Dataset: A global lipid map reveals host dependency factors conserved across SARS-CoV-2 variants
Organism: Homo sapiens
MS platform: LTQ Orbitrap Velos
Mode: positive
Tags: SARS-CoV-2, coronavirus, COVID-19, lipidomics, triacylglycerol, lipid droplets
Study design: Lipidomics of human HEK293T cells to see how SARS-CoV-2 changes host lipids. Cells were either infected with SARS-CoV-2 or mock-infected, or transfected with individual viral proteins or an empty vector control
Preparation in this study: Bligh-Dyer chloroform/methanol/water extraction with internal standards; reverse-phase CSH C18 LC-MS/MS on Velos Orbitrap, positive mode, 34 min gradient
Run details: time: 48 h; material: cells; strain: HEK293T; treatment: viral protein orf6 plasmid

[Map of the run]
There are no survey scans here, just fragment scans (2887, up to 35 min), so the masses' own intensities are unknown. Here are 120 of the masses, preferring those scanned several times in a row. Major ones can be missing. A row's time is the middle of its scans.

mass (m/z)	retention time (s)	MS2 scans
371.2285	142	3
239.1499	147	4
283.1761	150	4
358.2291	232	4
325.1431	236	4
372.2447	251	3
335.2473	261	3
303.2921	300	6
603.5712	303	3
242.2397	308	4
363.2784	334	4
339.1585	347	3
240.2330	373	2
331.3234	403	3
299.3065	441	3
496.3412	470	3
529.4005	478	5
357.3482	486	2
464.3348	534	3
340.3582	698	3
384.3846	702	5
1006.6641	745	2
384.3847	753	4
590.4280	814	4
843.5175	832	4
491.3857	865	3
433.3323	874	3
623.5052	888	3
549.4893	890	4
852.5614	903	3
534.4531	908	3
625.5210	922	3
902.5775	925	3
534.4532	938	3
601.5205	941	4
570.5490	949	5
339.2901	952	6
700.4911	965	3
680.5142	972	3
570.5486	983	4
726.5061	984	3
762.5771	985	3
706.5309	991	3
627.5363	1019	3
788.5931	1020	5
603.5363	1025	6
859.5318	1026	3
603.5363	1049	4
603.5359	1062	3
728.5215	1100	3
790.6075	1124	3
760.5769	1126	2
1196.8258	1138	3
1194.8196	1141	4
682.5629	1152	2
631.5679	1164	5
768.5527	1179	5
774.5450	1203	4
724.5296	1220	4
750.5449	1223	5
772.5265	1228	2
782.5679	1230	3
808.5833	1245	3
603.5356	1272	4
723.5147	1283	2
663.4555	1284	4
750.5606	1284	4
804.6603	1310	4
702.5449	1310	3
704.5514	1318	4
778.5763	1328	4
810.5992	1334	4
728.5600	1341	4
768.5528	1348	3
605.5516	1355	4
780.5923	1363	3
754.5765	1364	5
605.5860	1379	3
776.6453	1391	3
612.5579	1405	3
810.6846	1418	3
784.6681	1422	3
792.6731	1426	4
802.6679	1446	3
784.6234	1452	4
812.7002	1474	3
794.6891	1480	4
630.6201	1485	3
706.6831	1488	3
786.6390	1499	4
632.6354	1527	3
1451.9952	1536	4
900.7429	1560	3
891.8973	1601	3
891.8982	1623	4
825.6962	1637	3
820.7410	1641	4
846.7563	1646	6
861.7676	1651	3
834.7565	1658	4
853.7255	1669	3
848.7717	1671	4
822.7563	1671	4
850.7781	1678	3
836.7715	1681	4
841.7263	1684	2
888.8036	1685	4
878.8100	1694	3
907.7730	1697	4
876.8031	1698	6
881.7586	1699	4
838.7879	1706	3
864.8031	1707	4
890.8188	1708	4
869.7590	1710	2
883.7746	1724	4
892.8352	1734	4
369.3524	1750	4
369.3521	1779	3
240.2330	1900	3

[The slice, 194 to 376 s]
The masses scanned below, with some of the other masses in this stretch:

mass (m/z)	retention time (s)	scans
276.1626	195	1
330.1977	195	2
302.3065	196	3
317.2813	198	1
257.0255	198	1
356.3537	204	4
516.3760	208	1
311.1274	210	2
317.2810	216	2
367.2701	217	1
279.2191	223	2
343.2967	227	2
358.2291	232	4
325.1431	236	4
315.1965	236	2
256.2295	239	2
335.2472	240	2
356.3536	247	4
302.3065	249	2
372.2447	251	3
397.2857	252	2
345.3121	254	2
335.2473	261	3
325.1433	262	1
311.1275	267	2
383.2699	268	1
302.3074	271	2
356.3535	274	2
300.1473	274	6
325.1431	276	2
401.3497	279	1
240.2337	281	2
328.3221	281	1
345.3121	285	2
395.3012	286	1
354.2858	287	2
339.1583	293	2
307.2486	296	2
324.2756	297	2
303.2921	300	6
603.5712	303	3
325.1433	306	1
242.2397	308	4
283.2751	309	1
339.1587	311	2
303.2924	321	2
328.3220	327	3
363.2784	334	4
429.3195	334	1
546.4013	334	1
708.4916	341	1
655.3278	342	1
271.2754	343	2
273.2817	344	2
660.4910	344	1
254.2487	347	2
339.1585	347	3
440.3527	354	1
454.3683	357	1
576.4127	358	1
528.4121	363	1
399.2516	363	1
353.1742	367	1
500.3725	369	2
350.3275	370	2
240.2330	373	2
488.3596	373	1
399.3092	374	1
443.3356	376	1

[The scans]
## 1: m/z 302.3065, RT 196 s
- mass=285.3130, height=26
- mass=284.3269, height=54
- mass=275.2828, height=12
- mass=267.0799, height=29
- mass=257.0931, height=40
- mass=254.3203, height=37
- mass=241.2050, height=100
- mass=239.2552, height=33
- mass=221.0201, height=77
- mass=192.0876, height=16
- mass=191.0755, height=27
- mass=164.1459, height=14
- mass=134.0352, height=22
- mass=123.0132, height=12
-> Ion formula probably C18H40NO2+. Much of the strong signal is not assigned to this ion.

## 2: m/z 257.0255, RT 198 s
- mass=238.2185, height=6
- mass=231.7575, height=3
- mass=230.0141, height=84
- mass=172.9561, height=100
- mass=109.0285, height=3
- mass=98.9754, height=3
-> Ion formula probably C11H11Cl2N2O+. This scan alone may not settle the call. Estimated probability 0.68.
Peak formulas, by exact mass:
172.9561 = C7H3Cl2O+ loss of C4H8N2
230.0141 = C10H10Cl2NO+ loss of HCN

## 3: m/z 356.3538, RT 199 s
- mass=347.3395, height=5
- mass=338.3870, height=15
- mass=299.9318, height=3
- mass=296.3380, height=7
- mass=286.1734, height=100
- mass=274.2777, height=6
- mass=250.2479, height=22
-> Ion formula probably C22H46NO2+. Much of the strong signal is not assigned to this ion.

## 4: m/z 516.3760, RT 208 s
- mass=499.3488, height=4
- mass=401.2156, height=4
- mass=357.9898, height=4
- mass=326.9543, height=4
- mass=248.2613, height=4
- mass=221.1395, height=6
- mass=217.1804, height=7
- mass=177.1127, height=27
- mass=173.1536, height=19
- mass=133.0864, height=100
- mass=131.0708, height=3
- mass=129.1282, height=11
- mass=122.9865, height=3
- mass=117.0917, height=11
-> Tentatively CCCCCCOCCOCCOCCOCCOCCOCCOCCOCCOCCO (C24H50O10, [M+NH4]+). Estimated probability 0.60. Class: Organooxygen compounds.
Possible structures for C24H50O10 [M+NH4]+ (probability):
CCCCCCOCCOCCOCCOCCOCCOCCOCCOCCOCCO, p=0.60
CCC(C)CCOCCOCCOCCOCCOCCOCCOCCOCCOCCO (in silico), p=0.03
none of these, p=0.37
Peak formulas, by exact mass:
117.0917 = C6H13O2+
129.1282 = C8H17O+
133.0864 = C6H13O3+
173.1536 = C10H21O2+
177.1127 = C8H17O4+
217.1804 = C12H25O3+
221.1395 = C10H21O5+

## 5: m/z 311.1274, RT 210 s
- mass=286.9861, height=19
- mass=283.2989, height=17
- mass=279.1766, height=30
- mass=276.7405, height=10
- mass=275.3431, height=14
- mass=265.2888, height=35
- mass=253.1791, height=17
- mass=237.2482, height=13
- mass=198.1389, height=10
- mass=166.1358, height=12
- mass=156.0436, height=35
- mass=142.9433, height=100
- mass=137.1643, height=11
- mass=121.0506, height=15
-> Ion formula probably C14H28ClOS2+. This scan alone may not settle the call. Much of the strong signal is not assigned to this ion.

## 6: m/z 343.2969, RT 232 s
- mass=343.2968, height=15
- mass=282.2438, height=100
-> The ion is C19H39N2O3+. This scan alone may not settle the call. Estimated probability 0.92.
Peak formulas, by exact mass:
282.2438 = C17H32NO2+ loss of C2H7NO
343.2968 = precursor

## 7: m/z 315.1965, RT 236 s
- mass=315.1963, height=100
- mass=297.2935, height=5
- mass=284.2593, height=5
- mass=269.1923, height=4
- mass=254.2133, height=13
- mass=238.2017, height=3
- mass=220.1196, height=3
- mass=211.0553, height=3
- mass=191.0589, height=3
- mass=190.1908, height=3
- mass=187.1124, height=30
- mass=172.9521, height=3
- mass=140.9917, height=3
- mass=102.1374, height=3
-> The ion is C20H27O3+. This scan alone may not settle the call.

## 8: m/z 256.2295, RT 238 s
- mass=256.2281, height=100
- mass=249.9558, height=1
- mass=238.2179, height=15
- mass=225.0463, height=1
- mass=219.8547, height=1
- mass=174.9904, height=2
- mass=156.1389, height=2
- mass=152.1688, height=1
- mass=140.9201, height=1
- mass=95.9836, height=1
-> Losses from the precursor: H2O to 238.2179. Fragments with one fitting formula: 156.1389 C9H18NO+. Formula: undetermined. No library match.

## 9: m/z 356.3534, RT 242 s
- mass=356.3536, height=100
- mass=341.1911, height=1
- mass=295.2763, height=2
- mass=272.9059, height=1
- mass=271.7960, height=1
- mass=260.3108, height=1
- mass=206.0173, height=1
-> Ion formula probably C22H46NO2+.

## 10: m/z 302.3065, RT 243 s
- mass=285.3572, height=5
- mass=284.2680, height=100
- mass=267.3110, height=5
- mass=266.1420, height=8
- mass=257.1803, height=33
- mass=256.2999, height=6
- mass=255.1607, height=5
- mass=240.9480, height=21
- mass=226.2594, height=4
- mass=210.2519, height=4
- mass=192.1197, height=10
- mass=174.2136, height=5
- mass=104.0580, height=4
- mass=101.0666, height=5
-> Ion formula probably C18H40NO2+. Much of the strong signal is not assigned to this ion.

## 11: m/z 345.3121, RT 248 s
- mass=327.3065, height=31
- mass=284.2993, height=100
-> Ion formula probably C19H41N2O3+. This scan alone may not settle the call. Much of the strong signal is not assigned to this ion.

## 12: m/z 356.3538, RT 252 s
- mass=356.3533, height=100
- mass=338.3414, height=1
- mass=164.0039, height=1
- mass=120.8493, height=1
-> The ion is C22H46NO2+.

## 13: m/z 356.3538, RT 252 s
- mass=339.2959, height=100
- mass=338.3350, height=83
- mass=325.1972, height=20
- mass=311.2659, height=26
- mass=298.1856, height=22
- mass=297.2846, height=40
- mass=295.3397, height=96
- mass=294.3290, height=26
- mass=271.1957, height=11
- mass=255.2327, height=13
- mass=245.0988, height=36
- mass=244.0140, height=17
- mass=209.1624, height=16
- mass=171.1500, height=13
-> Ion formula probably C22H46NO2+. Much of the strong signal is not assigned to this ion.

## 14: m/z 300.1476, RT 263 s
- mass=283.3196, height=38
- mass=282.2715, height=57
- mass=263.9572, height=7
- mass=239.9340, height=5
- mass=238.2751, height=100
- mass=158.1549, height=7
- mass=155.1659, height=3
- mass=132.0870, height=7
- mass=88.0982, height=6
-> Ion formula probably C14H23ClN3O2+. Much of the strong signal is not assigned to this ion.

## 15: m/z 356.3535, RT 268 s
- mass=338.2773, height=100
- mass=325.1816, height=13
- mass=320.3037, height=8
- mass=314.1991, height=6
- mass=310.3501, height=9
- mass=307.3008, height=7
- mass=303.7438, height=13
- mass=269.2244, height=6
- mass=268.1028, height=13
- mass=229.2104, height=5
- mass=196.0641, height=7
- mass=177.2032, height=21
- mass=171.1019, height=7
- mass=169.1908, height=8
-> Ion formula probably C22H46NO2+. This scan alone may not settle the call. Much of the strong signal is not assigned to this ion.

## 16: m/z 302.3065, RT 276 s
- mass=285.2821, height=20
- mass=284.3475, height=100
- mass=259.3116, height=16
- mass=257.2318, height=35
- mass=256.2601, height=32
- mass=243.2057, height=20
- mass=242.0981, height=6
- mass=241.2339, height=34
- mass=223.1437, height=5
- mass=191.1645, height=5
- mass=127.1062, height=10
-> Ion formula probably C18H40NO2+. Much of the strong signal is not assigned to this ion.

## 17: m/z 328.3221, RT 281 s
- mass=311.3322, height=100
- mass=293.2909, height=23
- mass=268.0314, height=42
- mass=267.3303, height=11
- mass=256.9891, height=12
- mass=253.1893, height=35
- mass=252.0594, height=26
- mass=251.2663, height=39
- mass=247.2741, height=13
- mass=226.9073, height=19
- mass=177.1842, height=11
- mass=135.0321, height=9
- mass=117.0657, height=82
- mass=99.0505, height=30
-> Ion formula probably C20H42NO2+. Much of the strong signal is not assigned to this ion.

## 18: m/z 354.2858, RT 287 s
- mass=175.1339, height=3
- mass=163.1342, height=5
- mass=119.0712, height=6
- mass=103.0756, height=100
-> Ion formula probably C17H40NO6+. Estimated probability 0.68.
Possible structures for C17H36O6 [M+NH4]+ (probability):
CCCCOCCOCCOCOCCOCCOCCCC, p=0.50
none of these, p=0.50
Peak formulas, by exact mass:
103.0756 = C5H11O2+
119.0712 = C5H11O3+
163.1342 = C8H19O3+

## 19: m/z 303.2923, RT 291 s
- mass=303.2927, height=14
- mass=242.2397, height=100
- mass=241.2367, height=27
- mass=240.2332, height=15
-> Ion formula probably C17H37N2O2+. What was isolated is the M+2 isotope of that ion.

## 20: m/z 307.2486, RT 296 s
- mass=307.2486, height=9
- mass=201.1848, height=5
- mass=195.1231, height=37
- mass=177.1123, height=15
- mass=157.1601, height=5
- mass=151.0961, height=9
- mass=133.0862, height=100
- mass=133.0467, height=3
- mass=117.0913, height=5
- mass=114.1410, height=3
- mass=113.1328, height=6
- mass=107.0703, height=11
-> [M+H]+ of C16H34O5, probably CCCCCCCCOCCOCCOCCOCCO. Estimated probability 0.82.
Possible structures for C16H34O5 [M+H]+ (probability):
CCCCCCCCOCCOCCOCCOCCO, p=0.82
none of these, p=0.18
Peak formulas, by exact mass:
107.0703 = C4H11O3+
113.1328 = C8H17+
117.0913 = C6H13O2+
133.0862 = C6H13O3+
151.0961 = C6H15O4+
177.1123 = C8H17O4+
195.1231 = C8H19O5+
201.1848 = C12H25O2+
307.2486 = precursor

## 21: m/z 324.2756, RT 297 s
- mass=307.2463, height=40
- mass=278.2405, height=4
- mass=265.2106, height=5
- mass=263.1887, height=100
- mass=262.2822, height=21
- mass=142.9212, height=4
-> Comes out with scan 20, and together they fit one molecule, C16H34O5, as [M+H]+ there and [M+NH4]+ here. So this ion is probably C16H38NO5+.

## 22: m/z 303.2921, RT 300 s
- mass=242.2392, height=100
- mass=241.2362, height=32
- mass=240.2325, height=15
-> Ion formula probably C17H37N2O2+. What was isolated is the M+2 isotope of that ion.

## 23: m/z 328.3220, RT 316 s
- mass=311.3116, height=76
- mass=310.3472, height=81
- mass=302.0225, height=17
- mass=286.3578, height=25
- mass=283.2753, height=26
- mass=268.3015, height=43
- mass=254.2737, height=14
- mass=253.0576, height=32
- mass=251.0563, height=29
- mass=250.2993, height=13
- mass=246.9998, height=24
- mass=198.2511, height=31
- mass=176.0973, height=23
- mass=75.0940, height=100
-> Ion formula probably C20H42NO2+. Much of the strong signal is not assigned to this ion.

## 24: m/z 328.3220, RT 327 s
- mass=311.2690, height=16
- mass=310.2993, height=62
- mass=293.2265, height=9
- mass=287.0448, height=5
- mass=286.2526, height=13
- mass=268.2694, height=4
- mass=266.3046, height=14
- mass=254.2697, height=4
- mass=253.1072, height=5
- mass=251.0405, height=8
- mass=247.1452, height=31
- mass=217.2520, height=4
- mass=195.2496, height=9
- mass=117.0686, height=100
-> Ion formula probably C20H42NO2+. Much of the strong signal is not assigned to this ion.

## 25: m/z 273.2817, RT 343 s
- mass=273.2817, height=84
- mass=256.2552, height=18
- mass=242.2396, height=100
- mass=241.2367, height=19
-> Ion formula probably C16H35N2O+. What was isolated is the M+2 isotope of that ion.

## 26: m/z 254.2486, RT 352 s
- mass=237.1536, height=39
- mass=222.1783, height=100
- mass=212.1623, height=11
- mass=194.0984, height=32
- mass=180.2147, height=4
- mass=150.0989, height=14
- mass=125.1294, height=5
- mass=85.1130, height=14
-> The ion is C16H32NO+. This scan alone may not settle the call. Much of the strong signal is not assigned to this ion.

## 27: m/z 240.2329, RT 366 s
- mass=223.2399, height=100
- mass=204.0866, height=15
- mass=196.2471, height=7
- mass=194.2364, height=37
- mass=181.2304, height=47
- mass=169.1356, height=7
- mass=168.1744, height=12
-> Ion formula probably C15H30NO+. This scan alone may not settle the call. Much of the strong signal is not assigned to this ion.

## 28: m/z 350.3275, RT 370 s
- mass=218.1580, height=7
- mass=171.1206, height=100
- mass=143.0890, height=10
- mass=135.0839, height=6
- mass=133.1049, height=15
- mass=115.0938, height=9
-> Ion formula probably C19H44NO4+. The call may need more than this one scan. Much of the strong signal is not assigned to this ion.

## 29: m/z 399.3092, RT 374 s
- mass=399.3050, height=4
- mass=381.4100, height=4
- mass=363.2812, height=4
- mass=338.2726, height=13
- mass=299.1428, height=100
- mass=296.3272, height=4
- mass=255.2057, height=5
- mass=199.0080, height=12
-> The ion is C21H44NaO5+. This ion alone may not settle the call. Much of the strong signal is not assigned to this ion.

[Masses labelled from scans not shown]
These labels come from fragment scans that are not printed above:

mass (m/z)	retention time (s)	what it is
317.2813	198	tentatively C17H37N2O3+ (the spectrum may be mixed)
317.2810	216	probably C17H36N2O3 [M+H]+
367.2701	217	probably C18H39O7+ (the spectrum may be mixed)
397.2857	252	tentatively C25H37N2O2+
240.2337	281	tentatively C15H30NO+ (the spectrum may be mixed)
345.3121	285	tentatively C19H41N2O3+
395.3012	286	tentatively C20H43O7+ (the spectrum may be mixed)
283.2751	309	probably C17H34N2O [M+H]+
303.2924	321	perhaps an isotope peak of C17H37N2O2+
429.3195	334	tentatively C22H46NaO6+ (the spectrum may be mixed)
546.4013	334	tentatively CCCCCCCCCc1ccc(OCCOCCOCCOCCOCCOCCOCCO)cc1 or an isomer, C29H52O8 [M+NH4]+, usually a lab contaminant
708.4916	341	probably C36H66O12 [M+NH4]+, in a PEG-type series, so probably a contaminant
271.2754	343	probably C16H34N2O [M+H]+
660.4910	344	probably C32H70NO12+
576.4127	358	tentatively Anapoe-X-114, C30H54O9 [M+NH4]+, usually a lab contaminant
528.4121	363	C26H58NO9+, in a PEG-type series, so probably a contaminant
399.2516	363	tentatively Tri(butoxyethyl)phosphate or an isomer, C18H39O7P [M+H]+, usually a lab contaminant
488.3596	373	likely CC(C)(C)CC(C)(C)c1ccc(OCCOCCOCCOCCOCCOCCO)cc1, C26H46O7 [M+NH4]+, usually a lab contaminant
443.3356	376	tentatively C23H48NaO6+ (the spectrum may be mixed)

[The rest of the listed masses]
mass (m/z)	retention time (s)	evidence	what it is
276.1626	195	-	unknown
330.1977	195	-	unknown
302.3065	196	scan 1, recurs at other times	tentatively C18H40NO2+ (the spectrum may be mixed) (perhaps background, or a peak's tail)
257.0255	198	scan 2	tentatively C11H11Cl2N2O+
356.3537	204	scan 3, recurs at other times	tentatively C22H46NO2+ (the spectrum may be mixed) (perhaps background, or a peak's tail)
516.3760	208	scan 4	tentatively CCCCCCOCCOCCOCCOCCOCCOCCOCCOCCOCCO, C24H50O10 [M+NH4]+, usually a lab contaminant
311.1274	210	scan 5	tentatively C14H28ClOS2+ (the spectrum may be mixed)
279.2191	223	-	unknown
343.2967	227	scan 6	probably C19H39N2O3+
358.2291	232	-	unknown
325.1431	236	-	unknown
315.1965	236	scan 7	probably C20H27O3+
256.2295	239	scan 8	unknown
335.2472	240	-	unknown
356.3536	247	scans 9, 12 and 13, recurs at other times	tentatively C22H46NO2+ (perhaps background, or a peak's tail)
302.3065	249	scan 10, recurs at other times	tentatively C18H40NO2+ (the spectrum may be mixed) (perhaps background, or a peak's tail)
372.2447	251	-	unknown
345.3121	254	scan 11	tentatively C19H41N2O3+ (the spectrum may be mixed)
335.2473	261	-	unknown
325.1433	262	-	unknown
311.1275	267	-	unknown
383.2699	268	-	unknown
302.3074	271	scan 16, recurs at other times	tentatively C18H40NO2+ (the spectrum may be mixed) (perhaps background, or a peak's tail)
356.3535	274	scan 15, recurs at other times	tentatively C22H46NO2+ (the spectrum may be mixed) (perhaps background, or a peak's tail)
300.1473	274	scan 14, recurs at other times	tentatively C14H23ClN3O2+ (the spectrum may be mixed) (perhaps background, or a peak's tail)
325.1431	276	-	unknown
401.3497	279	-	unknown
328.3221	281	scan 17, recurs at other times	tentatively C20H42NO2+ (the spectrum may be mixed) (perhaps background, or a peak's tail)
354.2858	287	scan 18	tentatively C17H40NO6+
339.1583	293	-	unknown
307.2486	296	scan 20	likely CCCCCCCCOCCOCCOCCOCCO, C16H34O5 [M+H]+, usually a lab contaminant
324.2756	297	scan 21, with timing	probably [M+NH4]+ of the molecule that gives 307.2486 (likely CCCCCCCCOCCOCCOCCOCCO), usually a lab contaminant
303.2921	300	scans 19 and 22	perhaps an isotope peak of C17H37N2O2+
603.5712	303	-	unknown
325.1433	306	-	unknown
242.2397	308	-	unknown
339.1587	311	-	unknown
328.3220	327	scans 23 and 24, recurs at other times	tentatively C20H42NO2+ (the spectrum may be mixed) (perhaps background, or a peak's tail)
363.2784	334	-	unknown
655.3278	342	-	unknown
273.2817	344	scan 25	perhaps an isotope peak of C16H35N2O+
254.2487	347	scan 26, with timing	probably [M+H-NH3]+ of the molecule that gives 271.2754 (C16H34N2O)
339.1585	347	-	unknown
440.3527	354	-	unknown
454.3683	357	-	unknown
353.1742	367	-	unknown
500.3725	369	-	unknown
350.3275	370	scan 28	tentatively C19H44NO4+ (the spectrum may be mixed)
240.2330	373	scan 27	tentatively C15H30NO+ (the spectrum may be mixed)
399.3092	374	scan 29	probably C21H44NaO5+ (the spectrum may be mixed)

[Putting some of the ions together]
- At 296 s, 2 masses probably come from one molecule, likely CCCCCCCCOCCOCCOCCOCCO (C16H34O5), usually a lab contaminant: 307.2486 [M+H]+ and 324.2756 [M+NH4]+.
- At 343 s, 2 masses probably come from one molecule, C16H34N2O: 271.2754 [M+H]+ and 254.2487 [M+H-NH3]+.